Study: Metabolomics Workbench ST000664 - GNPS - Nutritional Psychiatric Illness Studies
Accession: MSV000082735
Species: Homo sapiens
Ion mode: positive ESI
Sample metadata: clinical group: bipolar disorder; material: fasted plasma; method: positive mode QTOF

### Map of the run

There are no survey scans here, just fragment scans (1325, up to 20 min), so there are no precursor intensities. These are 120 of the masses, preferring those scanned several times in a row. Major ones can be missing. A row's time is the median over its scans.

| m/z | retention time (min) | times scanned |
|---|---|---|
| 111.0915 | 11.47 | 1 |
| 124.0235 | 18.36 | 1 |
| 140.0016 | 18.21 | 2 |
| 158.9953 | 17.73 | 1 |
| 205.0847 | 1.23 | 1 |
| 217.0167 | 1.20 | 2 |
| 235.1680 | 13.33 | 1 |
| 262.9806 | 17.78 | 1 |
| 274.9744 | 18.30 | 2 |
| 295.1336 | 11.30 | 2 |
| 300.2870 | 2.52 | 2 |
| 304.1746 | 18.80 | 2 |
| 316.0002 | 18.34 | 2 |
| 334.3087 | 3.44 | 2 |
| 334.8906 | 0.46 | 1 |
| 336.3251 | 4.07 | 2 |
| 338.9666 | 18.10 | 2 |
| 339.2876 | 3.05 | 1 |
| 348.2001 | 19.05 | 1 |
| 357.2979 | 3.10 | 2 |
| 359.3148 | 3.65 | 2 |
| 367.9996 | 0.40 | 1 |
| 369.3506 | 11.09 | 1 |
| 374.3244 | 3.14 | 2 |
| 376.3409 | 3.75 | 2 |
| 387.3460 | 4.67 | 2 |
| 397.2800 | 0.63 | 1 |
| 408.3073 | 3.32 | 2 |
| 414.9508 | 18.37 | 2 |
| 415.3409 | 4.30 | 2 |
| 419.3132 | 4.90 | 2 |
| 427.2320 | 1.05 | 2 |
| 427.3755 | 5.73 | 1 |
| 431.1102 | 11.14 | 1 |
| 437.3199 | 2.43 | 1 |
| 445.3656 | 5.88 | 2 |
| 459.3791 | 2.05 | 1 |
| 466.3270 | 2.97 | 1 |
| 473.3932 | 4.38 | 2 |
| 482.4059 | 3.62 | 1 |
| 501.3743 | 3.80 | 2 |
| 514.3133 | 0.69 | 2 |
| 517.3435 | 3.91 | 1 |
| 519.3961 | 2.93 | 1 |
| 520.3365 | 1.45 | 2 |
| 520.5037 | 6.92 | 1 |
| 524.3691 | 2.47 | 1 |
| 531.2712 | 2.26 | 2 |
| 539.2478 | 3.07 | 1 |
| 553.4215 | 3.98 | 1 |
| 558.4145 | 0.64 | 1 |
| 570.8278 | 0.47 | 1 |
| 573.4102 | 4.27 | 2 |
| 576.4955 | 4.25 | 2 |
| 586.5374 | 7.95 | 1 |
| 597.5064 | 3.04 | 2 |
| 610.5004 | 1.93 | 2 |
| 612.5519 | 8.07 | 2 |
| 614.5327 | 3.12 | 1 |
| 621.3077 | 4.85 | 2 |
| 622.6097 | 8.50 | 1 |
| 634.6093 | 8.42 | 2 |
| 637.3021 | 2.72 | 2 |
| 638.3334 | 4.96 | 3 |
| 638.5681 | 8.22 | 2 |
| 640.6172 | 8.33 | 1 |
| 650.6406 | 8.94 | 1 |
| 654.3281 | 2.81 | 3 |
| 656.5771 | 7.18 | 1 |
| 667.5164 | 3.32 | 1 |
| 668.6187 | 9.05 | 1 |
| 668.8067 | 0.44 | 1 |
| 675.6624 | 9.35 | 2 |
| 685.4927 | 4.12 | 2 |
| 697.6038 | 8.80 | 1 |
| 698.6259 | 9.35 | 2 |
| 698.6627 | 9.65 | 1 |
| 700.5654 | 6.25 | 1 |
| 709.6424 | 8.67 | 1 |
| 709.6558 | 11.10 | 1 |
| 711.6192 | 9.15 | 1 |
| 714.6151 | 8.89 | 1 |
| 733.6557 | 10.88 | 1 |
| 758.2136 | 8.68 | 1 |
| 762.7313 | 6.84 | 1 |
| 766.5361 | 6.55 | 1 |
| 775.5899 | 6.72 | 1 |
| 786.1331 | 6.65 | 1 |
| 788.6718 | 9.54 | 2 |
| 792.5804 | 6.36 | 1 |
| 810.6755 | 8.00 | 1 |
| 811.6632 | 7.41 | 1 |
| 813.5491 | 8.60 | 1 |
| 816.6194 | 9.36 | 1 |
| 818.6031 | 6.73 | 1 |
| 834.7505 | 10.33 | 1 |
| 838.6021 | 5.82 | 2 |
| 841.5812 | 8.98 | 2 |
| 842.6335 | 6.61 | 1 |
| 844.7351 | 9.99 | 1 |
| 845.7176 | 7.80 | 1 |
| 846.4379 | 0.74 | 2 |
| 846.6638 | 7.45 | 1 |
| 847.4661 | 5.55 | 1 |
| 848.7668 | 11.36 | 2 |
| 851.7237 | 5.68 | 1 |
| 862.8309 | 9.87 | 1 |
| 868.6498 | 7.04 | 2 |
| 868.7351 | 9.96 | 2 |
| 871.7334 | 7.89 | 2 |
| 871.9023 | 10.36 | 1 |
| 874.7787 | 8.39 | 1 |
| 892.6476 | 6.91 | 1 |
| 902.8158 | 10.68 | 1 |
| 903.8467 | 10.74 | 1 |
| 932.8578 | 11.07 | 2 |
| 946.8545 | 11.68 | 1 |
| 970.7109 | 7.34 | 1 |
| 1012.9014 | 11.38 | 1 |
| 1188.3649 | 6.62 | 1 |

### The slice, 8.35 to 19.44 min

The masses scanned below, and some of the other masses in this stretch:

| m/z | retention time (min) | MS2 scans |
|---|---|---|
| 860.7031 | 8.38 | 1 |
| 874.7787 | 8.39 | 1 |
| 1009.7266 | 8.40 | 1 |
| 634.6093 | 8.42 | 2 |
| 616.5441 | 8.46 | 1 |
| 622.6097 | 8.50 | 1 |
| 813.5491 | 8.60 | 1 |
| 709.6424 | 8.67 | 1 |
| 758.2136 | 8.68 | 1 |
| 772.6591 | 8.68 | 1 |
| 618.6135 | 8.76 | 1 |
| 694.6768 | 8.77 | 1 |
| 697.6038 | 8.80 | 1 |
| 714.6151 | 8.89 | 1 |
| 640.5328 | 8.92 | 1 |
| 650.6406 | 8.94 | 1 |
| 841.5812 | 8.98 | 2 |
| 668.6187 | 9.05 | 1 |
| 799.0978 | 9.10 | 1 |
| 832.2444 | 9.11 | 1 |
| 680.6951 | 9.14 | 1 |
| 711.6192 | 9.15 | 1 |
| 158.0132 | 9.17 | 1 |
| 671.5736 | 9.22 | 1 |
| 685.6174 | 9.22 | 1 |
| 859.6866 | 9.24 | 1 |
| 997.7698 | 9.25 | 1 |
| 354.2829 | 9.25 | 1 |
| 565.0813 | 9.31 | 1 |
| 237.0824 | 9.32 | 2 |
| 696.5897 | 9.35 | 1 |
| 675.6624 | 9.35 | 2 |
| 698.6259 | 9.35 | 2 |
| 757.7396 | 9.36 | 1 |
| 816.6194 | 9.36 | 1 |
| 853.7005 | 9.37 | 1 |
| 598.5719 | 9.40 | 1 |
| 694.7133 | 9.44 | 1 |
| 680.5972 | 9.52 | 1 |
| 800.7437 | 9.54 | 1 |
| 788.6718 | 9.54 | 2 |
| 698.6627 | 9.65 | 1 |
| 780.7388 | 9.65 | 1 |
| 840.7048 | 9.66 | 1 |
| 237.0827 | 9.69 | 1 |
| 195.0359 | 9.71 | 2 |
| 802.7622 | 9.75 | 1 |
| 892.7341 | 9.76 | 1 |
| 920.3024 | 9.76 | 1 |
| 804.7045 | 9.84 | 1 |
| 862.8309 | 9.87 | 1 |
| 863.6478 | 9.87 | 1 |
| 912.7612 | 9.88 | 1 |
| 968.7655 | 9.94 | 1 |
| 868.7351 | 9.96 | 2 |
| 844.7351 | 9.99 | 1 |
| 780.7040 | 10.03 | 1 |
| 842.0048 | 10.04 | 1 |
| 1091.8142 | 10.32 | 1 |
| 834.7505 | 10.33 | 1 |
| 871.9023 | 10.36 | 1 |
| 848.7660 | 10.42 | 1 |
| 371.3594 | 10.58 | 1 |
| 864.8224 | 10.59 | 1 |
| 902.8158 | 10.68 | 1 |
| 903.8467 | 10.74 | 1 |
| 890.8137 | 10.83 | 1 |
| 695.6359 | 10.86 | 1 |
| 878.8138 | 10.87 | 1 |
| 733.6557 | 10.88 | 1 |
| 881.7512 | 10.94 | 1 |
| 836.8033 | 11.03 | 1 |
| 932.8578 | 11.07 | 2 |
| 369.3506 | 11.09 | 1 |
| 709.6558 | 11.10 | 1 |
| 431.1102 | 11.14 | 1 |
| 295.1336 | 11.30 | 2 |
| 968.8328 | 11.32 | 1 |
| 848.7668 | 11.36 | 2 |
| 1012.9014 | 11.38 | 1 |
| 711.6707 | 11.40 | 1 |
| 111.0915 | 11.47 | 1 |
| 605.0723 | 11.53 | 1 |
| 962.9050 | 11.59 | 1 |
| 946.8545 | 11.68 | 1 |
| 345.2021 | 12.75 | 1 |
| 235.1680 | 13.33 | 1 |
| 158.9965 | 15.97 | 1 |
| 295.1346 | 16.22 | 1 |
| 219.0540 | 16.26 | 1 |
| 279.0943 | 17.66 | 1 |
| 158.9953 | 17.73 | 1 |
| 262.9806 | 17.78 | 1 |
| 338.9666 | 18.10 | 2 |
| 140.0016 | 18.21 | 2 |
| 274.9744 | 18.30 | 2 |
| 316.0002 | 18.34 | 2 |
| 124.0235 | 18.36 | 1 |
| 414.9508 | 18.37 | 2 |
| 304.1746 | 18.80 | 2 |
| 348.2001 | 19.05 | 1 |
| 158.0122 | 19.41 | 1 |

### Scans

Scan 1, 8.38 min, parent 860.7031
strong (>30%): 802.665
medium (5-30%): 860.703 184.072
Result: Tentative composition C49H99NO8P+. Confidence 0.74.
Peaks:
  m/z 184.072 C5H15NO4P+
  m/z 802.665 C46H93NO7P+
  m/z 860.703 precursor

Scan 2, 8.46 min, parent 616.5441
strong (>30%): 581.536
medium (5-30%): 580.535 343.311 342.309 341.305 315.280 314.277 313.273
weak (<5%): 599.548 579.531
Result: Tentative formulas, best first: C36H74NO6+, score 0.12.

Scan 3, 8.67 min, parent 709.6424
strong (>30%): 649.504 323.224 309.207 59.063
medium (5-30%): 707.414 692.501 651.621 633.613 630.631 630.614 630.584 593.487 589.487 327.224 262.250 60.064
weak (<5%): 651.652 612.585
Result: Tentative composition C43H85N2O5+. Another ion of the same compound would help confirm this.

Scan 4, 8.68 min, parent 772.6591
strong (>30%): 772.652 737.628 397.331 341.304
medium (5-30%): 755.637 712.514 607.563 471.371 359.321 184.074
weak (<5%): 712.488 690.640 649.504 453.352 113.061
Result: Neutral losses: NH3 to 755.637, H2O + NH3 to 737.628.

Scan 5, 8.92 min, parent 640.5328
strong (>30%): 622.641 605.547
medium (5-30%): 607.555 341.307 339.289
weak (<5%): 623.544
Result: Likely inorganic or metal-containing ion. A better scan would help confirm this. Confidence 0.78.

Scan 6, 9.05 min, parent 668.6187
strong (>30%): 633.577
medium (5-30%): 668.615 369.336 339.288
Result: Tentative composition C41H82NO5+. A better scan would help confirm this.

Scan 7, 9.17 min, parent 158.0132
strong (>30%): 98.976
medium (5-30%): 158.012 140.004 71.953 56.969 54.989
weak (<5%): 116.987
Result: Likely inorganic or metal-containing ion. Confidence 0.80.

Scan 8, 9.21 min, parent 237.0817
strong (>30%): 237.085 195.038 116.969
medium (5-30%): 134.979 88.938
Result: Likely inorganic or metal-containing ion. Confidence 0.93.

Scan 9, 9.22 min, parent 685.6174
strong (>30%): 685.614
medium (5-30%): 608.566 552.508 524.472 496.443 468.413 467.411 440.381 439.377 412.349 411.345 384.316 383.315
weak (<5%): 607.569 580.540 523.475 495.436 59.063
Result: Tentative composition C41H82NO6+. The selected precursor is its M+1 isotope peak.

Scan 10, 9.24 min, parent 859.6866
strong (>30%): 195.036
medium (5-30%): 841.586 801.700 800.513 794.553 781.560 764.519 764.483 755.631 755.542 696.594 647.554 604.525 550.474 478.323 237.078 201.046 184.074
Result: Probably PC 40:2, C48H92NO8P, as [M+NH4]+. Confidence 0.76.
Peaks:
  m/z 184.074 C5H15NO4P+

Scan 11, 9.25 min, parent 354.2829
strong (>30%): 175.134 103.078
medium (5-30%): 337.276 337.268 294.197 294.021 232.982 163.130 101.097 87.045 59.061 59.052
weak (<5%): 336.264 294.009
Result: Small ions: 101.097 C6H13O+, 87.045 C4H7O2+, 59.061 C2H7N2+.

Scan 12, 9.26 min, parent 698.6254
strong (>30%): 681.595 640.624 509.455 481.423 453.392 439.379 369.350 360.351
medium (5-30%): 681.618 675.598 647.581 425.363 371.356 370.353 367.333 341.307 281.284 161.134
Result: Tentative composition C42H84NO6+. Confidence 0.84.
Peaks:
  m/z 161.134 C12H17+
  m/z 281.284 C19H37O+
  m/z 341.307 C21H41O3+
  m/z 369.350 C27H45+
  m/z 425.363 C26H49O4+
  m/z 439.379 C27H51O4+
  m/z 453.392 C28H53O4+
  m/z 481.423 C30H57O4+
  m/z 509.455 C32H61O4+
  m/z 640.624 C40H82NO4+

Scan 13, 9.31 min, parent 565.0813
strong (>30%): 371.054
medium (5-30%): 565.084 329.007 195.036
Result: Tentative formulas, best first: C27H22N2O8PS+, score 0.13.

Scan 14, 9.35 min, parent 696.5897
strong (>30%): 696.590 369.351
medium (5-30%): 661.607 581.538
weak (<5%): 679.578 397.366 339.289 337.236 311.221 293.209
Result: Ion C45H78NO4+, likely [M+NH4]+ of C45H74O4; structure open. Confidence 0.80.
Peaks:
  m/z 311.221 C18H31O4+
  m/z 337.236 C20H33O4+
  m/z 339.289 C21H39O3+
  m/z 369.351 C27H45+
  m/z 397.366 C25H49O3+
  m/z 696.590 precursor

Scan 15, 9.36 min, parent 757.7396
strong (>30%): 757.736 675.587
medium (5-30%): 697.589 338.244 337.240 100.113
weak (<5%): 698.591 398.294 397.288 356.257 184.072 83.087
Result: Small ions: 100.113 C6H14N+, 83.087 C6H11+.

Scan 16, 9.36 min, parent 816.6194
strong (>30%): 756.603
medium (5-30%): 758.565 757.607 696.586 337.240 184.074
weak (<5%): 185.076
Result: Tentative composition C47H88NNaO6P+. Another ion of the same compound would help confirm this. Confidence 0.78.
Peaks:
  m/z 756.603 C45H84NNaO4P+

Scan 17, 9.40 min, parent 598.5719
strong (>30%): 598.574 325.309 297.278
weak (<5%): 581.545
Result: Ion C37H76NO4+, likely [M+NH4]+ of C37H72O4; structure open. A better scan would help confirm this. Confidence 0.84.
Structure candidates for C37H72O4 [M+NH4]+, most likely first:
  2-hexadecanoyloxypropyl octadecanoate, CCCCCCCCCCCCCCCCCC(=O)OCC(C)OC(=O)CCCCCCCCCCCCCCC (15%)
  1-hexadecanoyloxypropan-2-yl octadecanoate, CCCCCCCCCCCCCCCCCC(=O)OC(C)COC(=O)CCCCCCCCCCCCCCC (14%)
  3-hexadecanoyloxypropyl octadecanoate, CCCCCCCCCCCCCCCCCC(=O)OCCCOC(=O)CCCCCCCCCCCCCCC (4%)
  not listed (67%)
Peaks:
  m/z 297.278 C19H37O2+
  m/z 325.309 C21H41O2+
  m/z 598.574 precursor

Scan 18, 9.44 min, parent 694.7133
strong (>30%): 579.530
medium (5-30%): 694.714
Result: Likely inorganic or metal-containing ion. Confidence 0.80.

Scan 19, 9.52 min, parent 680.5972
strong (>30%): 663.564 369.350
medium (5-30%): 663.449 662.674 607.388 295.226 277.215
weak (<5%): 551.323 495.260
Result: Ion C45H78NO3+, likely [M+NH4]+ of C45H74O3; structure open. A better scan would help confirm this. Confidence 0.91.
Peaks:
  m/z 277.215 C18H29O2+
  m/z 295.226 C18H31O3+
  m/z 369.350 C27H45+

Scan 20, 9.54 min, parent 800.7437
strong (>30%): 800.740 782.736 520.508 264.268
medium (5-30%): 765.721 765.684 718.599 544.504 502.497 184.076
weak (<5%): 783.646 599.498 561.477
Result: Ion C52H98NO4+, likely [M+H]+ of C52H97NO4; structure open. Confidence 0.86.
Structure candidates for C52H97NO4 [M+H]+, most likely first:
  CCCCCC=CCC=CCCCCCCCC(=O)OCC(NC(=O)CCCCCCCCCCCCCCC)C(O)C=CCCCCCCCCCCCCC (in silico) (17%)
  not listed (83%)
Peaks:
  m/z 184.076 C12H10NO+
  m/z 264.268 C18H34N+
  m/z 502.497 C34H64NO+
  m/z 520.508 C34H66NO2+
  m/z 782.736 C52H96NO3+
  m/z 800.740 precursor

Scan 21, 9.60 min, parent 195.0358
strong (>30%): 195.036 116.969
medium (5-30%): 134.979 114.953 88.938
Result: Likely inorganic or metal-containing ion. Confidence 0.80.

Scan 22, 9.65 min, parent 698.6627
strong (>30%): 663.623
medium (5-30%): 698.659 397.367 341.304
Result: The ion is C43H88NO5+. A better scan would help confirm this.

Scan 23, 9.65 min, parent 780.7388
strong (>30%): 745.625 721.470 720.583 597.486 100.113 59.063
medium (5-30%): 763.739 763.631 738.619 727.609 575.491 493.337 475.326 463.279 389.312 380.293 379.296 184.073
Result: Tentative composition C49H98NO5+. A better scan would help confirm this.

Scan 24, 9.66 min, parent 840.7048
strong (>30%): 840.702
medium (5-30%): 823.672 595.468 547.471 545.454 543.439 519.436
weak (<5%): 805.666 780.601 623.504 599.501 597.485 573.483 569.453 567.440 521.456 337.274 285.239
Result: The ion is C53H94NO6+. Confidence 0.95. Class: Glycerolipids.
Peaks:
  m/z 337.274 C21H37O3+
  m/z 521.456 C33H61O4+
  m/z 543.439 C35H59O4+
  m/z 545.454 C35H61O4+
  m/z 547.471 C35H63O4+
  m/z 567.440 C37H59O4+
  m/z 597.485 C39H65O4+
  m/z 599.501 C39H67O4+
  m/z 623.504 C41H67O4+
  m/z 805.666 C53H89O5+
  m/z 840.702 precursor

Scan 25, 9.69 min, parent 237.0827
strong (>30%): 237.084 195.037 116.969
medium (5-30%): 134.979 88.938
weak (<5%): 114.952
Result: Likely inorganic or metal-containing ion. Confidence 0.93.

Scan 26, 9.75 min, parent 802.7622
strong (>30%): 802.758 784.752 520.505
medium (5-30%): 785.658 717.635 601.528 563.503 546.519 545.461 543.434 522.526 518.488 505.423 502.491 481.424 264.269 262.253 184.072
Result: Ion C52H100NO4+, likely [M+H]+ of C52H99NO4; structure open. A better scan would help confirm this. Confidence 0.83.
Structure candidates for C52H99NO4 [M+H]+, most likely first:
  CCCCCCCCC=CCCCCCCCC(=O)OCC(NC(=O)CCCCCCCCCCCCCCC)C(O)C=CCCCCCCCCCCCCC (42%)
  CCCCCCCCC=CCCCCCCCC(=O)NC(COC(=O)CCCCCCCCCCCCCCC)C(O)C=CCCCCCCCCCCCCC (13%)
  not listed (45%)
Peaks:
  m/z 262.253 C18H32N+
  m/z 264.269 C18H34N+
  m/z 481.424 C30H57O4+
  m/z 505.423 C32H57O4+
  m/z 522.526 C34H68NO2+
  m/z 563.503 C36H67O4+
  m/z 784.752 C52H98NO3+
  m/z 802.758 precursor

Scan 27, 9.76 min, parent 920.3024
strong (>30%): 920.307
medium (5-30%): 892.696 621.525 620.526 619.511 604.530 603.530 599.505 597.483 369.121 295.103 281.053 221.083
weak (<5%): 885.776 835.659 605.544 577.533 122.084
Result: Likely siloxane background ion. A better scan would help confirm this. Confidence 0.93.

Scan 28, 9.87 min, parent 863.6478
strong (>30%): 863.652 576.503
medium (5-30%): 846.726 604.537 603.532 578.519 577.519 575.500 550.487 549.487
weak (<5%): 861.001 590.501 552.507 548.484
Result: Tentative composition C53H92KO6+.
Peaks:
  m/z 549.487 C35H65O4+
  m/z 550.487 C37H67K+•
  m/z 575.500 C39H68K+
  m/z 576.503 C39H69K+•
  m/z 577.519 C37H69O4+
  m/z 578.519 C39H71K+•
  m/z 603.532 C39H71O4+
  m/z 604.537 C41H73K+•
  m/z 863.652 precursor

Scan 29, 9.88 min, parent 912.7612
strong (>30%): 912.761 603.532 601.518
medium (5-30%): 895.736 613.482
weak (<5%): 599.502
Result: Tentative composition C57H102NO7+.
Peaks:
  m/z 599.502 C39H67O4+
  m/z 601.518 C39H69O4+
  m/z 603.532 C39H71O4+
  m/z 613.482 C39H65O5+
  m/z 895.736 C57H99O7+
  m/z 912.761 precursor

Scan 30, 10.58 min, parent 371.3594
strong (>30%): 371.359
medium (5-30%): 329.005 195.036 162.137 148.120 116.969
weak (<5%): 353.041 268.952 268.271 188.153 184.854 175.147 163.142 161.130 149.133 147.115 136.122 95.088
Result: Small ions: 149.133 C11H17+.

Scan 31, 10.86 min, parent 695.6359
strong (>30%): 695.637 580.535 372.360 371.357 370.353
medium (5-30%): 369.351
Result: Tentative formulas, best first: C41H83N4O4+, score 0.35.

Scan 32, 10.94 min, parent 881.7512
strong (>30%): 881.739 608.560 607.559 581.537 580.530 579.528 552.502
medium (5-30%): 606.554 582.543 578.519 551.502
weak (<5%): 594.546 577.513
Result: The ion is C55H102NaO6+. Another ion of the same compound would help confirm this.

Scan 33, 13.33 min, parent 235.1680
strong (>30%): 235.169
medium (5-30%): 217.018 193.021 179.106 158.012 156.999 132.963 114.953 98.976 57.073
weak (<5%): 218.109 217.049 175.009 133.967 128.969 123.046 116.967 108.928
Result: Ion C15H23O2+, likely [M+H]+ of C15H22O2; structure open.

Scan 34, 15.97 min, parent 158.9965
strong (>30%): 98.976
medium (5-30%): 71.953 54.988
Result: Likely inorganic or metal-containing ion. Confidence 0.80.

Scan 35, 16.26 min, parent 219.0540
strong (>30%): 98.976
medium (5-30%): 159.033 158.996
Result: Likely metal adduct ion. Confidence 0.60.

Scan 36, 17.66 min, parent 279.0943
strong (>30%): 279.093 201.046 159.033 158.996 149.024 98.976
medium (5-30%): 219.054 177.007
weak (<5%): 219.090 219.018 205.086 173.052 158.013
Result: The ion is C18H16OP+. Much of the strong signal is not assigned to this ion.

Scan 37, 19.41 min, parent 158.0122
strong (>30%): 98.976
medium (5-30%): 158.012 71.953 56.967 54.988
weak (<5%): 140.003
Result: Likely inorganic or metal-containing ion. Confidence 0.80.

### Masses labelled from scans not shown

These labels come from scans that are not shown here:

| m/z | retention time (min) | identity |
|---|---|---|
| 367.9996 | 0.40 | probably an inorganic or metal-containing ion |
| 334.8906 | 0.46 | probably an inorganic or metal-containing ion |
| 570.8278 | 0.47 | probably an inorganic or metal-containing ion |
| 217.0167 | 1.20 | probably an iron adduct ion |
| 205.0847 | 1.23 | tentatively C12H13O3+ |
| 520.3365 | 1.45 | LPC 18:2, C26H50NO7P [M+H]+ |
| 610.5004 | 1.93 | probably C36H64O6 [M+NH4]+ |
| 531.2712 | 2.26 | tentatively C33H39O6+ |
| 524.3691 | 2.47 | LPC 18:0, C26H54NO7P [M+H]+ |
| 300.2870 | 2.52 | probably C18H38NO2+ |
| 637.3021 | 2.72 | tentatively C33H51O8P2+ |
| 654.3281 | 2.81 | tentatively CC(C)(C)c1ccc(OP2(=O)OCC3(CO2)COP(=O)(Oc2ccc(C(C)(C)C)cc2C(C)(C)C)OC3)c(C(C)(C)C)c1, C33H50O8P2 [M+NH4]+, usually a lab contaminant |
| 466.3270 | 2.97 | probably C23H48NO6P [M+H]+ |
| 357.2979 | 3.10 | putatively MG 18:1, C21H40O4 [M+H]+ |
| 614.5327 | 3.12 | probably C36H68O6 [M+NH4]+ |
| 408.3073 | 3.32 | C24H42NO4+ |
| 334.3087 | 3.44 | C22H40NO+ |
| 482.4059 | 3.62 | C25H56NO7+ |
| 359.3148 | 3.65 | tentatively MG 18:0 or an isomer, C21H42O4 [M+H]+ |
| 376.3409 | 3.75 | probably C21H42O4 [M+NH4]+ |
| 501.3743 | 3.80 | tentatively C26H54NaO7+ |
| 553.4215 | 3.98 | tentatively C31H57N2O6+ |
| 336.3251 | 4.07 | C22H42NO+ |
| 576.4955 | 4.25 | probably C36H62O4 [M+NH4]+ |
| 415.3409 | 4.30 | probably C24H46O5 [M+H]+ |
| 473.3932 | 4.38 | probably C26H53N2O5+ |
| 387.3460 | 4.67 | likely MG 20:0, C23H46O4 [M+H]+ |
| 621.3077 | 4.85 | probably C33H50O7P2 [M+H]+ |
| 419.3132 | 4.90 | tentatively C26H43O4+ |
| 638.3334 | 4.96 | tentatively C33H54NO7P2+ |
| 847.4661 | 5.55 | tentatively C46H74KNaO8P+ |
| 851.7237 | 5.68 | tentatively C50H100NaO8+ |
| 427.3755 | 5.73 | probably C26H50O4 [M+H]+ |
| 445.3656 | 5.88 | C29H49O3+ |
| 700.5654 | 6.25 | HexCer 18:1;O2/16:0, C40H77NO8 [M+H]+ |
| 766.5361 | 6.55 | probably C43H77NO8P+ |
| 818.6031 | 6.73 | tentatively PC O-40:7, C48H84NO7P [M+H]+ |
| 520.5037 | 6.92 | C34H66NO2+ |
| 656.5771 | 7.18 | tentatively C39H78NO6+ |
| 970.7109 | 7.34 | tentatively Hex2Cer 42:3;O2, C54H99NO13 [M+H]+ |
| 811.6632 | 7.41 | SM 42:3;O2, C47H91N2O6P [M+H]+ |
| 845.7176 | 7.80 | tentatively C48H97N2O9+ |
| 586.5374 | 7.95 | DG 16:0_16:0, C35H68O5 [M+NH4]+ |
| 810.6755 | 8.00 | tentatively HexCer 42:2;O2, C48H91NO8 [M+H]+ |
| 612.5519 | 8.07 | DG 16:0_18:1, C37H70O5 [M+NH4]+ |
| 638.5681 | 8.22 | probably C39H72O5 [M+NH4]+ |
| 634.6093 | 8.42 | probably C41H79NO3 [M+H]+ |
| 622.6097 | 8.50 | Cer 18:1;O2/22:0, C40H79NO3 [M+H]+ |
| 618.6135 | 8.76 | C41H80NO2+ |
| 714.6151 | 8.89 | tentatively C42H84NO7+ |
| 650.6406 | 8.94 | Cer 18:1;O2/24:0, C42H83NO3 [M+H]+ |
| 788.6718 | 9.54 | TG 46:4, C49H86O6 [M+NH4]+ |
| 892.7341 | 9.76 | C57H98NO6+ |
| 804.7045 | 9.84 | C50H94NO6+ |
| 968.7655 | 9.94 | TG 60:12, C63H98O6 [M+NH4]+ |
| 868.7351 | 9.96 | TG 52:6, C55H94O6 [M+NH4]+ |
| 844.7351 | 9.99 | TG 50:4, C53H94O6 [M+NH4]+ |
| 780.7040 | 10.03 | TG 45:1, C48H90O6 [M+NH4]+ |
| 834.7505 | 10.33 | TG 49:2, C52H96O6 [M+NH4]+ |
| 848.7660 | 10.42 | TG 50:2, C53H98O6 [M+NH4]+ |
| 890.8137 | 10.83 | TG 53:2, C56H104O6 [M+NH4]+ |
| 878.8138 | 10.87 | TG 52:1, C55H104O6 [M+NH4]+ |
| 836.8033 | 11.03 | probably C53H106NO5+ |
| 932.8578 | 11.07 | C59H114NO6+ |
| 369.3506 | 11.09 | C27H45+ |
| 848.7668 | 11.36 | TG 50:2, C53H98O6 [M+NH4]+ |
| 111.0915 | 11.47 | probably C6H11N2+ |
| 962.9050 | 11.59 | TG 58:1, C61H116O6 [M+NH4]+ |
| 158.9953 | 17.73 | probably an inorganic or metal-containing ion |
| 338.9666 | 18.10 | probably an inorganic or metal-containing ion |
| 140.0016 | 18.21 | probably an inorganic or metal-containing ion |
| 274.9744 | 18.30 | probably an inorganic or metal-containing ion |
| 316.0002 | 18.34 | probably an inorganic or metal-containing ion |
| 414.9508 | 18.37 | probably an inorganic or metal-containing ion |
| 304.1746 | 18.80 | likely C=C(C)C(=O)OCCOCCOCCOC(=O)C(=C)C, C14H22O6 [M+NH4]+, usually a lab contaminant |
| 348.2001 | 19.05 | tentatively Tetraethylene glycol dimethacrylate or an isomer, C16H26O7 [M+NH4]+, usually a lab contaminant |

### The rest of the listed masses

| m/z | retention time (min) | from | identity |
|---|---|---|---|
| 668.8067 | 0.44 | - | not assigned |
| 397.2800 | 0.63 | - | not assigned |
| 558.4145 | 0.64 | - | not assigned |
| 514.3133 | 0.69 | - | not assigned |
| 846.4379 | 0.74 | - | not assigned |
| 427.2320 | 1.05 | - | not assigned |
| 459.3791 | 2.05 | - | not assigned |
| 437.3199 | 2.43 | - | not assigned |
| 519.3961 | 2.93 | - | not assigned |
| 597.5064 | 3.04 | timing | probably [M+H]+ of the molecule that gives 614.5327 (C36H68O6) |
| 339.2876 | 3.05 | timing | probably [M+H-H2O]+ of the molecule that gives 357.2979 (putatively MG 18:1) |
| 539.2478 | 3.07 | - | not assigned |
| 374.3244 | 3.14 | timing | probably [M+NH4]+ of the molecule that gives 357.2979 (putatively MG 18:1) |
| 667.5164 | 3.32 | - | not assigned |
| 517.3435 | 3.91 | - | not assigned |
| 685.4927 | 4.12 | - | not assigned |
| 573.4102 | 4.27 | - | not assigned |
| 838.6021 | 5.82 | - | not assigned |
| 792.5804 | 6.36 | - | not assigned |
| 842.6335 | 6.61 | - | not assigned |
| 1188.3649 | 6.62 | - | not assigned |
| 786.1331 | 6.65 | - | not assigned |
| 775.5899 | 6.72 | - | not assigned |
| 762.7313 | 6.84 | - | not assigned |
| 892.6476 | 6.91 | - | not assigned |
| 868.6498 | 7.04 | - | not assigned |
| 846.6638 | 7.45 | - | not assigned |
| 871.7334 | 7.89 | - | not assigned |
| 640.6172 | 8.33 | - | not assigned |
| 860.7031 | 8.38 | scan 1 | tentatively C49H99NO8P+ |
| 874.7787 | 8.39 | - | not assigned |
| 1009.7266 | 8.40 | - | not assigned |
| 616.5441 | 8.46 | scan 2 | not assigned |
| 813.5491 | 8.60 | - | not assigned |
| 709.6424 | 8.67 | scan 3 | tentatively C43H85N2O5+ |
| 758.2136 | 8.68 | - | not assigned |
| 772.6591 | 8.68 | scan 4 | not assigned |
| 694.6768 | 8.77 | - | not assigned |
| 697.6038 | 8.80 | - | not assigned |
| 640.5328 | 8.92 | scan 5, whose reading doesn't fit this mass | not assigned |
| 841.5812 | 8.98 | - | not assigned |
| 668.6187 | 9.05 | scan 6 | tentatively C41H82NO5+ |
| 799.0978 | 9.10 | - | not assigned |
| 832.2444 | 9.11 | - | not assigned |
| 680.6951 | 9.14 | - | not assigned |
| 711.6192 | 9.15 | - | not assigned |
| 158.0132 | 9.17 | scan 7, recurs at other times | probably an inorganic or metal-containing ion (perhaps background, or a peak's tail) |
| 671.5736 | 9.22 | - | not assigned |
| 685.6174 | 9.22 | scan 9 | perhaps an isotope peak of C41H82NO6+ |
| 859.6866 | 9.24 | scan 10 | likely PC 40:2, C48H92NO8P [M+NH4]+ |
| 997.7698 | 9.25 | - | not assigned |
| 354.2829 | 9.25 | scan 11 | not assigned |
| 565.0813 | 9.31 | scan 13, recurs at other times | not assigned (perhaps background, or a peak's tail) |
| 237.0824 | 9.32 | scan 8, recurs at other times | probably an inorganic or metal-containing ion (perhaps background, or a peak's tail) |
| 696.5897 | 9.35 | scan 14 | probably C45H74O4 [M+NH4]+ |
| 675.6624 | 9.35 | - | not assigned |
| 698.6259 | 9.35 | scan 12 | tentatively C42H84NO6+ |
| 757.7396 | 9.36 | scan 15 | not assigned |
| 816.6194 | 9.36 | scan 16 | tentatively C47H88NNaO6P+ |
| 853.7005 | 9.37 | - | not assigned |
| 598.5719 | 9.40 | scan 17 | probably C37H72O4 [M+NH4]+ |
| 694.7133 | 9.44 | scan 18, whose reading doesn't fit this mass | not assigned |
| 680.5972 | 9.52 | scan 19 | probably C45H74O3 [M+NH4]+ |
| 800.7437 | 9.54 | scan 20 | probably C52H97NO4 [M+H]+ |
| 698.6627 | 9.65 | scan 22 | probably C43H88NO5+ |
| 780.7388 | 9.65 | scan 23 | tentatively C49H98NO5+ |
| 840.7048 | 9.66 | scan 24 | C53H94NO6+ |
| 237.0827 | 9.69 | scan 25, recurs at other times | probably an inorganic or metal-containing ion (perhaps background, or a peak's tail) |
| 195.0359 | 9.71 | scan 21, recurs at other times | probably an inorganic or metal-containing ion (perhaps background, or a peak's tail) |
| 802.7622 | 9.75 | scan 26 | probably C52H99NO4 [M+H]+ |
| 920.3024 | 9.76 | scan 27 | probably a siloxane background ion |
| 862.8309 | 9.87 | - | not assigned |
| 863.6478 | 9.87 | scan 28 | tentatively C53H92KO6+ |
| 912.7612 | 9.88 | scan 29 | tentatively C57H102NO7+ |
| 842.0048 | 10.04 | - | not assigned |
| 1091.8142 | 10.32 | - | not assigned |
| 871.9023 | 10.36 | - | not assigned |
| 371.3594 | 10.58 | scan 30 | not assigned |
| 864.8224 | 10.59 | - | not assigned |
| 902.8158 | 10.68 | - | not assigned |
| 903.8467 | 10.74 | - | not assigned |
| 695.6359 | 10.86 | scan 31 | not assigned |
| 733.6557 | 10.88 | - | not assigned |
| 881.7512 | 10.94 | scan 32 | probably C55H102NaO6+ |
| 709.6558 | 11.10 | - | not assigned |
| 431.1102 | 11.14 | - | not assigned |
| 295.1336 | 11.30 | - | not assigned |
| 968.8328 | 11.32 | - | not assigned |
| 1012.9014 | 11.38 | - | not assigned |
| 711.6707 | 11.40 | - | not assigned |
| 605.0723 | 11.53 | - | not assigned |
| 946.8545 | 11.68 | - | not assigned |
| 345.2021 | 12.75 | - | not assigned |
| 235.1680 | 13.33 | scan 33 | probably C15H22O2 [M+H]+ |
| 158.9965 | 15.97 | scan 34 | probably an inorganic or metal-containing ion |
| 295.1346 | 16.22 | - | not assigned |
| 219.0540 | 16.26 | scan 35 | probably a metal adduct ion |
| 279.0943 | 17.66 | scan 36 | probably C18H16OP+ (the spectrum may be mixed) |
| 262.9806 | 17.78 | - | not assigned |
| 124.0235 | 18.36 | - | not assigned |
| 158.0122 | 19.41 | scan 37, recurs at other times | probably an inorganic or metal-containing ion (perhaps background, or a peak's tail) |

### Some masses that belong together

- At 3.10 min, 3 masses probably come from one molecule, putatively MG 18:1 (C21H40O4): 357.2979 [M+H]+, 374.3244 [M+NH4]+ and 339.2876 [M+H-H2O]+.
- At 3.12 min, 2 masses probably come from one molecule, C36H68O6: 614.5327 [M+NH4]+ and 597.5064 [M+H]+.